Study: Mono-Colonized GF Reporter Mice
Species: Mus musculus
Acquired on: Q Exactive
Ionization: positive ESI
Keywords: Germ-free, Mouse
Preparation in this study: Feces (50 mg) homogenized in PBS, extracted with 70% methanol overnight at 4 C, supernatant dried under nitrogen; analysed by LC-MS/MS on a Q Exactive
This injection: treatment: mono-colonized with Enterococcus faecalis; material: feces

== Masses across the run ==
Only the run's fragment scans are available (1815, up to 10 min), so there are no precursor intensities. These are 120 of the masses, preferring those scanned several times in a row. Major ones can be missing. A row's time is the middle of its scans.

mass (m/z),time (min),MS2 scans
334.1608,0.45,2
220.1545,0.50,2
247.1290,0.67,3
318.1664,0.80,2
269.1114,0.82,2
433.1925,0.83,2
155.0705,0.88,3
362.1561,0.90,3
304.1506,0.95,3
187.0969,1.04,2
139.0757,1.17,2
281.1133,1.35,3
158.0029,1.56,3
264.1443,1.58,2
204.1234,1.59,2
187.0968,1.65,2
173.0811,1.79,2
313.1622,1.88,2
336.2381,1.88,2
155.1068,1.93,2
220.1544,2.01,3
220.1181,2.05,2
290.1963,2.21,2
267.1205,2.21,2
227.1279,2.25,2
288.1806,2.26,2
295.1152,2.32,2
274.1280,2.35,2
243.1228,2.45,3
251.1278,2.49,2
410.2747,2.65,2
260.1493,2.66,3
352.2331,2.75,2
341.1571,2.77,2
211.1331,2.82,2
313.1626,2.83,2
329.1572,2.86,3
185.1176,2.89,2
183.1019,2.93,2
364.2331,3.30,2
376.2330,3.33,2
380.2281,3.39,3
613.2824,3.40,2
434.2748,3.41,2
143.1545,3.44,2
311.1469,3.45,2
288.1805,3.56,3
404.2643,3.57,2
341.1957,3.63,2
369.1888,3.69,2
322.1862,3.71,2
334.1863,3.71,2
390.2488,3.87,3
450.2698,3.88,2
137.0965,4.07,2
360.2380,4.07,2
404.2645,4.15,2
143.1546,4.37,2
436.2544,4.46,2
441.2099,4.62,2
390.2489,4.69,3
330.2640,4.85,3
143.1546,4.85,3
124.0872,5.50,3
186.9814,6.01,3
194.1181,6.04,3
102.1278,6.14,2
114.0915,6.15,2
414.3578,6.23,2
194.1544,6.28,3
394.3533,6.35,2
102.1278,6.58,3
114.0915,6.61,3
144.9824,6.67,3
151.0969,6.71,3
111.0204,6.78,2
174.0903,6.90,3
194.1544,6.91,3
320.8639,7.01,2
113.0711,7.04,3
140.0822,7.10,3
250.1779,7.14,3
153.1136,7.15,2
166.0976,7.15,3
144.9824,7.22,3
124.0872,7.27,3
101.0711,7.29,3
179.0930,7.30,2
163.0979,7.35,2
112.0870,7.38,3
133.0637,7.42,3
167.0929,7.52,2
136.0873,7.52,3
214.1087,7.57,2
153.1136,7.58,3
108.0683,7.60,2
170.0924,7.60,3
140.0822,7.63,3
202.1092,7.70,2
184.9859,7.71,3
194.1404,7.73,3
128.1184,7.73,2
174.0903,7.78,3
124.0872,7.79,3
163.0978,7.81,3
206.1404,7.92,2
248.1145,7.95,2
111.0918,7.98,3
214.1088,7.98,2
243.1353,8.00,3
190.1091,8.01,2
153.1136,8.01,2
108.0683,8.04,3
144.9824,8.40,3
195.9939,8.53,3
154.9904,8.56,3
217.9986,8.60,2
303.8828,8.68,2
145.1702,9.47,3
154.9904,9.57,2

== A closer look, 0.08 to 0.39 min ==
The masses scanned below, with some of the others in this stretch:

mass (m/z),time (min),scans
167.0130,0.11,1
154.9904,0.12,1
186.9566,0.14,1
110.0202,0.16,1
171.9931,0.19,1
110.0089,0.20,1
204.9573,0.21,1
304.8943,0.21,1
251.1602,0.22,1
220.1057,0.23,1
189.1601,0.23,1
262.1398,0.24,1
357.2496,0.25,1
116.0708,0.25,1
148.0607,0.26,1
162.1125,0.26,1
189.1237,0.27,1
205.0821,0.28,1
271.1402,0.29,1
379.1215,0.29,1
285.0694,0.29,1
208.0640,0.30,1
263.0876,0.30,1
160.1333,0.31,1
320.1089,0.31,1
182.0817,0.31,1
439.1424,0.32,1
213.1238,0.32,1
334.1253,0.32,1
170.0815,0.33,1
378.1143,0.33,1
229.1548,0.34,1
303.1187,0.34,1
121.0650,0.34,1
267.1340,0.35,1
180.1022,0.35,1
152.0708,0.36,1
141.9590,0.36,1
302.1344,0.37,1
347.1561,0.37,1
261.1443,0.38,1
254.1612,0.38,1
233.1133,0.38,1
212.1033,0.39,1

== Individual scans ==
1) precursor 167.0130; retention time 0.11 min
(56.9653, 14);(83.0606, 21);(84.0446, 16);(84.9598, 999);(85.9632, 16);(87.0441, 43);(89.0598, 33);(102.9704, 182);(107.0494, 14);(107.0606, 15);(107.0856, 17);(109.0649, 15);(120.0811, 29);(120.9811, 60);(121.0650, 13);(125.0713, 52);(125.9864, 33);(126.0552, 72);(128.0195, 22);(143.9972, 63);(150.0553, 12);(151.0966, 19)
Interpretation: Likely inorganic or metal-containing ion. Confidence 0.80.

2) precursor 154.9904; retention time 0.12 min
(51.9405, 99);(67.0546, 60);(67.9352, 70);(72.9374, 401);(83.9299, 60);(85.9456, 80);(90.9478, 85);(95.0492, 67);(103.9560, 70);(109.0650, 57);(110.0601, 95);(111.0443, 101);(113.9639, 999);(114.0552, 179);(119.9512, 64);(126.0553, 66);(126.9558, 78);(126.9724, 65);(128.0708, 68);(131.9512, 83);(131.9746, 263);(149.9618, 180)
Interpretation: Likely inorganic or metal-containing ion. Confidence 0.80.

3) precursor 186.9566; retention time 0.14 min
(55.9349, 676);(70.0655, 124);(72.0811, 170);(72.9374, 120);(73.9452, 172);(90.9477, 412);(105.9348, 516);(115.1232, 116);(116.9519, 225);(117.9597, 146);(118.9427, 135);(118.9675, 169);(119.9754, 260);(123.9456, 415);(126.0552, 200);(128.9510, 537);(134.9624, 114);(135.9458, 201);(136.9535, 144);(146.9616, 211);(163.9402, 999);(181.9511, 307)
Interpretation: Likely inorganic or metal-containing ion. Confidence 0.80.

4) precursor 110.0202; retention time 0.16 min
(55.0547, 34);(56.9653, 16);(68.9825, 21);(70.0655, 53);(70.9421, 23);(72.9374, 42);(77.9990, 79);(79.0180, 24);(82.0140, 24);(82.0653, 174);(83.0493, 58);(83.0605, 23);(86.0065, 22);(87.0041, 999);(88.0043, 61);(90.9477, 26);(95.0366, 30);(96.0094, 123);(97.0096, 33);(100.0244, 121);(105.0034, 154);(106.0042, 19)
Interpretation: Likely inorganic or metal-containing ion. Confidence 0.91.

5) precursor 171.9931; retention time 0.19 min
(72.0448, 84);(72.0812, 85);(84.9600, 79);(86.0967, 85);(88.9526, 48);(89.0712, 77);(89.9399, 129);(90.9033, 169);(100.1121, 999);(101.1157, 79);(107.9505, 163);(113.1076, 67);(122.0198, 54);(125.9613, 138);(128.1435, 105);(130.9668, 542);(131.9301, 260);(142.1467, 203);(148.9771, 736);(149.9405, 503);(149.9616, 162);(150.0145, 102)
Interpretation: Likely inorganic or metal-containing ion. Confidence 0.80.

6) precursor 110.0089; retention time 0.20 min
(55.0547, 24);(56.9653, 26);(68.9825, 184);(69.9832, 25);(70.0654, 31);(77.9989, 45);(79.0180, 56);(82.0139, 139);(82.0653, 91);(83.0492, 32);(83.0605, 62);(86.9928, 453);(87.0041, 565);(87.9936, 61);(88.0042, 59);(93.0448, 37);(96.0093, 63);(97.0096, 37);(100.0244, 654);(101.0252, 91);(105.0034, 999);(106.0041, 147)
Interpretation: Likely magnesium adduct ion: MgC3H4NO2+. Confidence 0.96.

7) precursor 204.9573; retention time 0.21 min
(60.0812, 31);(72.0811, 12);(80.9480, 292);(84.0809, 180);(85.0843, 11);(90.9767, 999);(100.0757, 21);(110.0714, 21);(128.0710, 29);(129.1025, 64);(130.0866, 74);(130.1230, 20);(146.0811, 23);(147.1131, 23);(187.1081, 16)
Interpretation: No annotation.

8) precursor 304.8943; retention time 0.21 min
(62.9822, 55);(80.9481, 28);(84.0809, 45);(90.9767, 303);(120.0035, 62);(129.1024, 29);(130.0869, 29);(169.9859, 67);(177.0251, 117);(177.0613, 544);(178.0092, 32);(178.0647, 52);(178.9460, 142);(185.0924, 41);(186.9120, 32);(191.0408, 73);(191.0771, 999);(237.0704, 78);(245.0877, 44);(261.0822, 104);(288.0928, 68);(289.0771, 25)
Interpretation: Likely inorganic or metal-containing ion. This scan alone may not settle the call. Confidence 0.78.

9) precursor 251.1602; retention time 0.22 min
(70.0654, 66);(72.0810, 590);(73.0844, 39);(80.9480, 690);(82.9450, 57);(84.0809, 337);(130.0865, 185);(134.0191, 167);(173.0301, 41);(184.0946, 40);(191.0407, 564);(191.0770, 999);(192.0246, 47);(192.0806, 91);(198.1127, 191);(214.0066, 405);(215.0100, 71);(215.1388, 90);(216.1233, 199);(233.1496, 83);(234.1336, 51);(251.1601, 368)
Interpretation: Likely formula C10H22N2O5 ([M+H]+, ion C10H23N2O5+).

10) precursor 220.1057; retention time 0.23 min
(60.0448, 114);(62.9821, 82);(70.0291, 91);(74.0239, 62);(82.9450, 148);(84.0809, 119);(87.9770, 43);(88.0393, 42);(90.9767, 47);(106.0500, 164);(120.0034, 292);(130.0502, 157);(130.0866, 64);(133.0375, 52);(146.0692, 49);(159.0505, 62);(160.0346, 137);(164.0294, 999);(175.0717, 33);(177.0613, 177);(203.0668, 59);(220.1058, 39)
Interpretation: Tentative composition C9H15N3NaO2+. This spectrum alone may not be enough to confirm it. Some main peaks are unassigned, so the spectrum may be mixed.

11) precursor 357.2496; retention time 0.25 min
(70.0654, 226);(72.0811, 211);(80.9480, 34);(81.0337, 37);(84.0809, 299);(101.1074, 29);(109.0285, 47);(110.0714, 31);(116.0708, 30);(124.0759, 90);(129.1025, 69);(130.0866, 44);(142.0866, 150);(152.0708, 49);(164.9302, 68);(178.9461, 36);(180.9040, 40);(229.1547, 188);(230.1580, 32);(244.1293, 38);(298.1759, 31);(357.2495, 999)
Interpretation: Tentative composition C17H33N4O4+. This scan alone may not settle the call. Confidence 0.75.
Ranked candidates for C17H32N4O4 [M+H]+: Leu-Lys-Pro, CC(C)CC(N)C(=O)NC(CCCCN)C(=O)N1CCCC1C(=O)O, p=0.03; Pro-Lys-Ile, CCC(C)C(NC(=O)C(CCCCN)NC(=O)C1CCCN1)C(=O)O, p=0.03; Lys-Pro-Ile, CCC(C)C(NC(=O)C1CCCN1C(=O)C(N)CCCCN)C(=O)O, p=0.03; Lys-Ile-Pro, CCC(C)C(NC(=O)C(N)CCCCN)C(=O)N1CCCC1C(=O)O, p=0.03; other, p=0.88
Peak assignments: 70.0654 = C4H8N+; 72.0811 = C4H10N+; 81.0337 = C5H5O+; 84.0809 = C5H10N+; 101.1074 = C5H13N2+; 109.0285 = C6H5O2+; 110.0714 = C5H8N3+; 116.0708 = C5H10NO2+; 124.0759 = C7H10NO+; 129.1025 = C6H13N2O+; 130.0866 = C6H12NO2+; 142.0866 = C7H12NO2+; 152.0708 = C8H10NO2+; 229.1547 = C11H21N2O3+; 244.1293 = C10H18N3O4+; 298.1759 = C14H24N3O4+; 357.2495 = C17H33N4O4+ (precursor)

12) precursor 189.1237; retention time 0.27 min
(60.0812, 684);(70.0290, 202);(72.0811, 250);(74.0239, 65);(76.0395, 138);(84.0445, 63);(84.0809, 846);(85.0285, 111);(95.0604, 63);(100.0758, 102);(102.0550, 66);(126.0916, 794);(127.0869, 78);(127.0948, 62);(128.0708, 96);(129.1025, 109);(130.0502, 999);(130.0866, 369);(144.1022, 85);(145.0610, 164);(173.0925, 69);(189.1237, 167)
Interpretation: Likely formula C8H16N2O3 ([M+H]+, ion C8H17N2O3+). Confidence 0.76. Class: Carboxylic acids and derivatives.
Ranked candidates for C8H16N2O3 [M+H]+: N-alpha-acetyllysine, CC(=O)NC(CCCCN)C(=O)O, p=0.09; CC(C)NC(=O)CCC(N)C(=O)O, p=0.03; other, p=0.88
Peak assignments: 60.0812 = C3H10N+; 70.0290 = C3H4NO+; 72.0811 = C4H10N+; 74.0239 = C2H4NO2+; 76.0395 = C2H6NO2+; 84.0445 = C4H6NO+; 84.0809 = C5H10N+; 85.0285 = C4H5O2+; 95.0604 = C5H7N2+; 100.0758 = C5H10NO+; 102.0550 = C4H8NO2+; 126.0916 = C7H12NO+; 127.0869 = C6H11N2O+; 128.0708 = C6H10NO2+; 129.1025 = C6H13N2O+; 130.0502 = C5H8NO3+; 130.0866 = C6H12NO2+; 144.1022 = C7H14NO2+; 145.0610 = C5H9N2O3+; 173.0925 = C7H13N2O3+; 189.1237 = C8H17N2O3+ (precursor)

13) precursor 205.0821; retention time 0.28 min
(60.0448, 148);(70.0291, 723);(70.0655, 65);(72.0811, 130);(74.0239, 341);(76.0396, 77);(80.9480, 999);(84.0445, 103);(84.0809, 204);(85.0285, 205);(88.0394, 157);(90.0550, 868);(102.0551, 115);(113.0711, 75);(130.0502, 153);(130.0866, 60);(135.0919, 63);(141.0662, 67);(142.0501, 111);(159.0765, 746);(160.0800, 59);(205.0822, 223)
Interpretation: Likely formula C7H12N2O5 ([M+H]+, ion C7H13N2O5+). Confidence 0.99.
Ranked candidates for C7H12N2O5 [M+H]+: aspartylalanine, CC(NC(=O)C(N)CC(=O)O)C(=O)O, p=0.17; beta-aspartyl-alanine, CC(NC(=O)CC(N)C(=O)O)C(=O)O, p=0.14; other, p=0.69
Peak assignments: 60.0448 = C2H6NO+; 70.0291 = C3H4NO+; 70.0655 = C4H8N+; 72.0811 = C4H10N+; 74.0239 = C2H4NO2+; 76.0396 = C2H6NO2+; 84.0445 = C4H6NO+; 84.0809 = C5H10N+; 85.0285 = C4H5O2+; 88.0394 = C3H6NO2+; 90.0550 = C3H8NO2+; 102.0551 = C4H8NO2+; 113.0711 = C5H9N2O+; 130.0502 = C5H8NO3+; 130.0866 = C6H12NO2+; 141.0662 = C6H9N2O2+; 142.0501 = C6H8NO3+; 159.0765 = C6H11N2O3+; 205.0822 = C7H13N2O5+ (precursor)

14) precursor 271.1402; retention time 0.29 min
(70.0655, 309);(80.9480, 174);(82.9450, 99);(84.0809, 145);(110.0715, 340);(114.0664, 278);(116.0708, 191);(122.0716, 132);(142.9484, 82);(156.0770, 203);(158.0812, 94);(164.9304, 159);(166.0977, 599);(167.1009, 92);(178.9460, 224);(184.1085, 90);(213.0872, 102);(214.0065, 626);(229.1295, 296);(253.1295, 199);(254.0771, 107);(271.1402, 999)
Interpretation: The ion is C11H19N4O4+. Confidence 1.00. Class: Carboxylic acids and derivatives.
Peak assignments: 70.0655 = C4H8N+; 84.0809 = C5H10N+; 110.0715 = C5H8N3+; 114.0664 = C4H8N3O+; 116.0708 = C5H10NO2+; 122.0716 = C6H8N3+; 156.0770 = C6H10N3O2+; 158.0812 = C7H12NO3+; 166.0977 = C8H12N3O+; 184.1085 = C8H14N3O2+; 213.0872 = C9H13N2O4+; 229.1295 = C9H17N4O3+; 253.1295 = C11H17N4O3+; 271.1402 = C11H19N4O4+ (precursor)

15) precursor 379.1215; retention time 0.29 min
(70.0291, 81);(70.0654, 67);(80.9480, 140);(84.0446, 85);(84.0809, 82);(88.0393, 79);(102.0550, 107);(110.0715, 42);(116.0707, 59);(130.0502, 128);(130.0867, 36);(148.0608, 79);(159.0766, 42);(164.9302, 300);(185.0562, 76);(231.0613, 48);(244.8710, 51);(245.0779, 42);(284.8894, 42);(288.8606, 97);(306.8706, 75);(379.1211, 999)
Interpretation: Small ions: 159.0766 C6H11N2O3+, 130.0867 C6H12NO2+, 130.0502 C5H8NO3+, 116.0707 C5H10NO2+, 102.0550 C4H8NO2+, 88.0393 C3H6NO2+, 84.0809 C5H10N+, 84.0446 C4H6NO+, 70.0654 C4H8N+, 70.0291 C3H4NO+.

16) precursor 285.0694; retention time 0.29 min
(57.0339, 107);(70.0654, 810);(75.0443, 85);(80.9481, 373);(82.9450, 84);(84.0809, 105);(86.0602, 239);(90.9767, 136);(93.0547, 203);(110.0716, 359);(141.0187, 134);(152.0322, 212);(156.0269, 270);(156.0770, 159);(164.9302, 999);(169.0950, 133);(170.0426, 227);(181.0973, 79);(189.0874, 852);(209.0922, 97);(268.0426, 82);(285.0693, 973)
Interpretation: The ion is C9H14N2NaO7+. Confidence 0.96.
Peak assignments: 57.0339 = C3H5O+; 70.0654 = C4H8N+; 75.0443 = C3H7O2+; 84.0809 = C5H10N+; 86.0602 = C4H8NO+; 93.0547 = C3H9O3+; 141.0187 = C6H5O4+; 152.0322 = C5H7NNaO3+; 156.0269 = C4H7NNaO4+; 169.0950 = C6H14N2NaO2+; 170.0426 = C5H9NNaO4+; 189.0874 = C7H13N2O4+; 268.0426 = C9H11NNaO7+; 285.0693 = C9H14N2NaO7+ (precursor)

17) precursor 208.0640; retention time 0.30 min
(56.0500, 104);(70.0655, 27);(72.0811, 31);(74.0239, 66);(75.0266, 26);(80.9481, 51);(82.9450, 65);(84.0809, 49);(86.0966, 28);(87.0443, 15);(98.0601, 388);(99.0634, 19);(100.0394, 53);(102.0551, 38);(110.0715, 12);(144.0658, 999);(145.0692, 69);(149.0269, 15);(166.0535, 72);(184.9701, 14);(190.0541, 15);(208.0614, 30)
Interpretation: [M+H]+ of C7H13NO4S; best candidate, uncertain: N-Acetylmethionine sulfoxide, CC(=O)NC(CCS(C)=O)C(=O)O. Confidence 0.66. Class: Carboxylic acids and derivatives.
Ranked candidates for C7H13NO4S [M+H]+: N-Acetylmethionine sulfoxide, CC(=O)NC(CCS(C)=O)C(=O)O, p=0.66; other, p=0.34
Peak assignments: 56.0500 = C3H6N+; 74.0239 = C2H4NO2+; 84.0809 = C5H10N+; 98.0601 = C5H8NO+; 100.0394 = C4H6NO2+; 144.0658 = C6H10NO3+; 166.0535 = C5H12NO3S+

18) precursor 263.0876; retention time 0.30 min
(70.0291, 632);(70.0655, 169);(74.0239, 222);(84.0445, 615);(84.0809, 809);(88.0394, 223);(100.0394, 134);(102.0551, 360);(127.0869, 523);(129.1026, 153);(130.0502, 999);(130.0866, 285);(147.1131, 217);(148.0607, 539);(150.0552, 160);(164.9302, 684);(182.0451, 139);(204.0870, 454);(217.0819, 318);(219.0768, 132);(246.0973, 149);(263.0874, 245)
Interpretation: [M+H]+ of C9H14N2O7; a weak lead is Asp-Glu, NC(CC(=O)O)C(=O)NC(CCC(=O)O)C(=O)O or something close to it. Confidence 0.67.
Peak assignments: 70.0291 = C3H4NO+; 70.0655 = C4H8N+; 74.0239 = C2H4NO2+; 84.0445 = C4H6NO+; 84.0809 = C5H10N+; 88.0394 = C3H6NO2+; 100.0394 = C4H6NO2+; 102.0551 = C4H8NO2+; 127.0869 = C6H11N2O+; 129.1026 = C6H13N2O+; 130.0502 = C5H8NO3+; 130.0866 = C6H12NO2+; 147.1131 = C6H15N2O2+; 148.0607 = C5H10NO4+; 150.0552 = C8H8NO2+; 182.0451 = C8H8NO4+; 204.0870 = C8H14NO5+; 217.0819 = C8H13N2O5+; 263.0874 = C9H15N2O7+ (precursor)

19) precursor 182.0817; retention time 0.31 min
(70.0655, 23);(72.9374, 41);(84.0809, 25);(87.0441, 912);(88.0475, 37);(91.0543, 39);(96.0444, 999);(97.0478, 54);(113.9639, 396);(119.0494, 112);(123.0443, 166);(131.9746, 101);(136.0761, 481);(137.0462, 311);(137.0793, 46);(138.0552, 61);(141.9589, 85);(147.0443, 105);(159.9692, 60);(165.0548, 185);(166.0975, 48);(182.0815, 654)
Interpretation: [M+H]+ of C9H11NO3; best candidate, uncertain: Tyrosine, NC(Cc1ccc(O)cc1)C(=O)O. Confidence 0.67.
Ranked candidates for C9H11NO3 [M+H]+: Tyrosine, NC(Cc1ccc(O)cc1)C(=O)O, p=0.67; other, p=0.33
Peak assignments: 87.0441 = C4H7O2+; 96.0444 = C5H6NO+; 119.0494 = C8H7O+; 123.0443 = C7H7O2+; 136.0761 = C8H10NO+; 138.0552 = C7H8NO2+; 147.0443 = C9H7O2+; 165.0548 = C9H9O3+; 182.0815 = C9H12NO3+ (precursor)

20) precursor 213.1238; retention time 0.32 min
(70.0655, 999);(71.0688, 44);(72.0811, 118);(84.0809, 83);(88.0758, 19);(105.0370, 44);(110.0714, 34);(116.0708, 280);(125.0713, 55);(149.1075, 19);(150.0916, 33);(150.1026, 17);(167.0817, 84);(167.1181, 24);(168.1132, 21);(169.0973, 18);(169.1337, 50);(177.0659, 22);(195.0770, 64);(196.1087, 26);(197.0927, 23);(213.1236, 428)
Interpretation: [M+H]+ of C10H16N2O3; a weak lead is Pro-Pro, O=C(O)C1CCCN1C(=O)C1CCCN1 or something close to it. Confidence 0.70. Class: Carboxylic acids and derivatives.
Peak assignments: 70.0655 = C4H8N+; 72.0811 = C4H10N+; 84.0809 = C5H10N+; 116.0708 = C5H10NO2+; 125.0713 = C6H9N2O+; 167.0817 = C8H11N2O2+; 169.1337 = C9H17N2O+; 213.1236 = C10H17N2O3+ (precursor)

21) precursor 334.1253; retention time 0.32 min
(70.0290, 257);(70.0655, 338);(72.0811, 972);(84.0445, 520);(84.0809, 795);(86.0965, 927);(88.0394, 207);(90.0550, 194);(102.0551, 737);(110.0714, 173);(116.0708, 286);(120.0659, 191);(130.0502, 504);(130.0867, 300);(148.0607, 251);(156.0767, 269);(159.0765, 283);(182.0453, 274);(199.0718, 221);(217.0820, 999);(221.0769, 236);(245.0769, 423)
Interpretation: [M+H]+ of C12H19N3O8; a weak lead is Asp-Ala-Glu, CC(NC(=O)C(N)CC(=O)O)C(=O)NC(CCC(=O)O)C(=O)O or something close to it. Confidence 0.51.
Peak assignments: 70.0290 = C3H4NO+; 70.0655 = C4H8N+; 72.0811 = C4H10N+; 84.0445 = C4H6NO+; 84.0809 = C5H10N+; 86.0965 = C5H12N+; 88.0394 = C3H6NO2+; 90.0550 = C3H8NO2+; 102.0551 = C4H8NO2+; 110.0714 = C5H8N3+; 116.0708 = C5H10NO2+; 120.0659 = C4H10NO3+; 130.0502 = C5H8NO3+; 130.0867 = C6H12NO2+; 148.0607 = C5H10NO4+; 156.0767 = C6H10N3O2+; 159.0765 = C6H11N2O3+; 182.0453 = C8H8NO4+; 199.0718 = C8H11N2O4+; 217.0820 = C8H13N2O5+; 221.0769 = C7H13N2O6+; 245.0769 = C9H13N2O6+

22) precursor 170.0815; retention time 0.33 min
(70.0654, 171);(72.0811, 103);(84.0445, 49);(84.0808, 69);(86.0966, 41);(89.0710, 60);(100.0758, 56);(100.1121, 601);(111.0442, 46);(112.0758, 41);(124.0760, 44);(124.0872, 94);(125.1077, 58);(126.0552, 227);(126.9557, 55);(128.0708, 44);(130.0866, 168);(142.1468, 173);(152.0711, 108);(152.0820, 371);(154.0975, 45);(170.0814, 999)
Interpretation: Tentative composition C8H12NO3+.

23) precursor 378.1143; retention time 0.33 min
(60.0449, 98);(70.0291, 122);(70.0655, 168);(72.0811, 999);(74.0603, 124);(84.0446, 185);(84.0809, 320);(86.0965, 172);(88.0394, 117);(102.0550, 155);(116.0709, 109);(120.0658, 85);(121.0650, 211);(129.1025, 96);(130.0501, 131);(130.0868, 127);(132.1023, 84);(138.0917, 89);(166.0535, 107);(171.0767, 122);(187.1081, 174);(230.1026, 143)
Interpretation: Likely formula C13H19N3O10 ([M+H]+, ion C13H20N3O10+). Confidence 0.78.
Peak assignments: 60.0449 = C2H6NO+; 70.0291 = C3H4NO+; 70.0655 = C4H8N+; 72.0811 = C4H10N+; 74.0603 = C3H8NO+; 84.0446 = C4H6NO+; 84.0809 = C5H10N+; 86.0965 = C5H12N+; 88.0394 = C3H6NO2+; 102.0550 = C4H8NO2+; 116.0709 = C5H10NO2+; 120.0658 = C4H10NO3+; 121.0650 = C8H9O+; 129.1025 = C6H13N2O+; 130.0501 = C5H8NO3+; 130.0868 = C6H12NO2+; 132.1023 = C6H14NO2+; 138.0917 = C8H12NO+; 166.0535 = C11H6N2+•; 171.0767 = C7H11N2O3+; 187.1081 = C8H15N2O3+; 230.1026 = C10H16NO5+

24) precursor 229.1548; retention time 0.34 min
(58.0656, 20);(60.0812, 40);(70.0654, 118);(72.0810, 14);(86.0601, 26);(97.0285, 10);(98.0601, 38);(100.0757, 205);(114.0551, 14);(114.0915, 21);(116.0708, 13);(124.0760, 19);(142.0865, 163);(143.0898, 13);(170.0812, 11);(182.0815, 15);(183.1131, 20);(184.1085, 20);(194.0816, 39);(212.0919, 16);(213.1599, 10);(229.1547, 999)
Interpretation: [M]+ of C11H21N2O3; best candidate, uncertain: Tmap, CC(C(=O)N1CCCC1C(=O)[O-])[N+](C)(C)C. Confidence 0.65. Class: Carboxylic acids and derivatives.
Ranked candidates for C11H20N2O3 [M]+: Tmap, CC(C(=O)N1CCCC1C(=O)[O-])[N+](C)(C)C, p=0.65; other, p=0.35
Peak assignments: 58.0656 = C3H8N+; 60.0812 = C3H10N+; 70.0654 = C4H8N+; 72.0810 = C4H10N+; 86.0601 = C4H8NO+; 97.0285 = C5H5O2+; 98.0601 = C5H8NO+; 100.0757 = C5H10NO+; 114.0551 = C5H8NO2+; 114.0915 = C6H12NO+; 116.0708 = C5H10NO2+; 124.0760 = C7H10NO+; 142.0865 = C7H12NO2+; 170.0812 = C8H12NO3+; 183.1131 = C9H15N2O2+; 229.1547 = C11H21N2O3+ (precursor)

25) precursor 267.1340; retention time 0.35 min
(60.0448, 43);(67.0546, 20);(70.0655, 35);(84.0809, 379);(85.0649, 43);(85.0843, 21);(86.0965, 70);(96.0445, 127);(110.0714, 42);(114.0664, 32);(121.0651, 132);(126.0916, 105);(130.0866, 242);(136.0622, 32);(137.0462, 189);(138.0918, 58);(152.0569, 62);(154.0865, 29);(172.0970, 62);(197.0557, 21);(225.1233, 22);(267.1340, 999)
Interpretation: The ion is C13H19N2O4+. Confidence 0.93. Class: Carboxylic acids and derivatives. This scan alone may not settle the call.
Ranked candidates for C13H18N2O4 [M+H]+: CC(=O)NC(CCCCn1ccc(=O)cc1)C(=O)O (in silico), p=0.10; CC(=O)NC(CCCC[n+]1cccc(O)c1)C(=O)[O-] (in silico), p=0.03; other, p=0.87
Peak assignments: 60.0448 = C2H6NO+; 67.0546 = C5H7+; 70.0655 = C4H8N+; 84.0809 = C5H10N+; 85.0649 = C5H9O+; 86.0965 = C5H12N+; 96.0445 = C5H6NO+; 121.0651 = C8H9O+; 126.0916 = C7H12NO+; 130.0866 = C6H12NO2+; 138.0918 = C8H12NO+; 154.0865 = C8H12NO2+; 172.0970 = C8H14NO3+; 197.0557 = C8H9N2O4+; 225.1233 = C11H17N2O3+; 267.1340 = C13H19N2O4+ (precursor)

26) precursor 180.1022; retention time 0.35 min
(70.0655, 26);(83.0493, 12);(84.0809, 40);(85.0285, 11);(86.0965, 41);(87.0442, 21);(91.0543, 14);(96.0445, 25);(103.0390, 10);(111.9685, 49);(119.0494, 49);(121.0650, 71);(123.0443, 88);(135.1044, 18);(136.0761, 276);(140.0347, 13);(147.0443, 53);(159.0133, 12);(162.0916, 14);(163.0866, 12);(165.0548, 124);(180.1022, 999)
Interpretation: Likely formula C10H13NO2 ([M+H]+, ion C10H14NO2+). Confidence 0.73.
Ranked candidates for C10H13NO2 [M+H]+: fusaric acid, CCCCc1ccc(C(=O)O)nc1, p=0.06; CC(O)=C1CC(=O)C2=C1CCCN2, p=0.05; other, p=0.89
Peak assignments: 70.0655 = C4H8N+; 83.0493 = C5H7O+; 84.0809 = C5H10N+; 85.0285 = C4H5O2+; 87.0442 = C4H7O2+; 91.0543 = C7H7+; 96.0445 = C5H6NO+; 119.0494 = C8H7O+; 121.0650 = C8H9O+; 123.0443 = C7H7O2+; 136.0761 = C8H10NO+; 162.0916 = C10H12NO+; 180.1022 = C10H14NO2+ (precursor)

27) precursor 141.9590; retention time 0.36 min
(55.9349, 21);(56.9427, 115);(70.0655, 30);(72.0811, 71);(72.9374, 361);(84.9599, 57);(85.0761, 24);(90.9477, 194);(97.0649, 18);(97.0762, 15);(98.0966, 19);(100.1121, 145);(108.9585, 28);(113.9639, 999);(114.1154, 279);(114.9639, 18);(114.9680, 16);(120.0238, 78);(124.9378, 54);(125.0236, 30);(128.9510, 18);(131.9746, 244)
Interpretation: Likely inorganic or metal-containing ion. Confidence 0.80.

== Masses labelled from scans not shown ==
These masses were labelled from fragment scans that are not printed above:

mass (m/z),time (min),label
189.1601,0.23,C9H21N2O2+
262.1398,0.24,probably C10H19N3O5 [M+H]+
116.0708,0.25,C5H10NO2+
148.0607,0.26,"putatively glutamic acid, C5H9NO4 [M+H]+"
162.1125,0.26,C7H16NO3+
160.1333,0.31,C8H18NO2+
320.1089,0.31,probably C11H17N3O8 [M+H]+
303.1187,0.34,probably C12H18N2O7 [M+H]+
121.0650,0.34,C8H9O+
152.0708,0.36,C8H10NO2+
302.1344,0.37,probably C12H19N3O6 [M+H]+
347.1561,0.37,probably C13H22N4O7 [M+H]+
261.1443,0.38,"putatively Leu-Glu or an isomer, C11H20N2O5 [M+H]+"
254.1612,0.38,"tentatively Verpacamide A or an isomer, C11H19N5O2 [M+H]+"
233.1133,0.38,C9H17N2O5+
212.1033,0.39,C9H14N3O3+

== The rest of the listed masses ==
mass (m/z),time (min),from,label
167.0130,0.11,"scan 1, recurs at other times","probably an inorganic or metal-containing ion (perhaps background, or a peak's tail)"
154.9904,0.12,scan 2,probably an inorganic or metal-containing ion
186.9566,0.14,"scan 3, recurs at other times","probably an inorganic or metal-containing ion (perhaps background, or a peak's tail)"
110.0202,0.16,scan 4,probably an inorganic or metal-containing ion
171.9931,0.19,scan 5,probably an inorganic or metal-containing ion
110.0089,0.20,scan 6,probably a magnesium adduct ion
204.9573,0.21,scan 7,not assigned
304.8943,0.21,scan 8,probably an inorganic or metal-containing ion
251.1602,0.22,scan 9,probably C10H22N2O5 [M+H]+
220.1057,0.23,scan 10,tentatively C9H15N3NaO2+ (the spectrum may be mixed)
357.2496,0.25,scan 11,tentatively C17H33N4O4+
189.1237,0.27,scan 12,probably C8H16N2O3 [M+H]+
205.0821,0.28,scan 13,probably C7H12N2O5 [M+H]+
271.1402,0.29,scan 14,C11H19N4O4+
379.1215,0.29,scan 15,not assigned
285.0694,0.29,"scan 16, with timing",probably [M+Na]+ of the molecule that gives 263.0876 (tentatively Asp-Glu or an isomer)
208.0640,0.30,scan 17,"tentatively N-Acetylmethionine sulfoxide, C7H13NO4S [M+H]+"
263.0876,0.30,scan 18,"tentatively Asp-Glu or an isomer, C9H14N2O7 [M+H]+"
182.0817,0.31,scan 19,"tentatively Tyrosine, C9H11NO3 [M+H]+"
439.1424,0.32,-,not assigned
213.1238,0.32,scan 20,"tentatively Pro-Pro or an isomer, C10H16N2O3 [M+H]+"
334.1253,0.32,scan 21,"tentatively Asp-Ala-Glu or an isomer, C12H19N3O8 [M+H]+"
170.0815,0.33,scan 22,tentatively C8H12NO3+
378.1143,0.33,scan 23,probably C13H19N3O10 [M+H]+
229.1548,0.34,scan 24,"tentatively Tmap, C11H21N2O3 [M]+"
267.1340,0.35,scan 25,probably C13H19N2O4+
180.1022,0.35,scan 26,probably C10H13NO2 [M+H]+
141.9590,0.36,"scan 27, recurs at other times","probably an inorganic or metal-containing ion (perhaps background, or a peak's tail)"

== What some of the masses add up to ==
- At 0.30 min, 2 masses probably come from one molecule, tentatively Asp-Glu or an isomer (C9H14N2O7): 263.0876 [M+H]+ and 285.0694 [M+Na]+.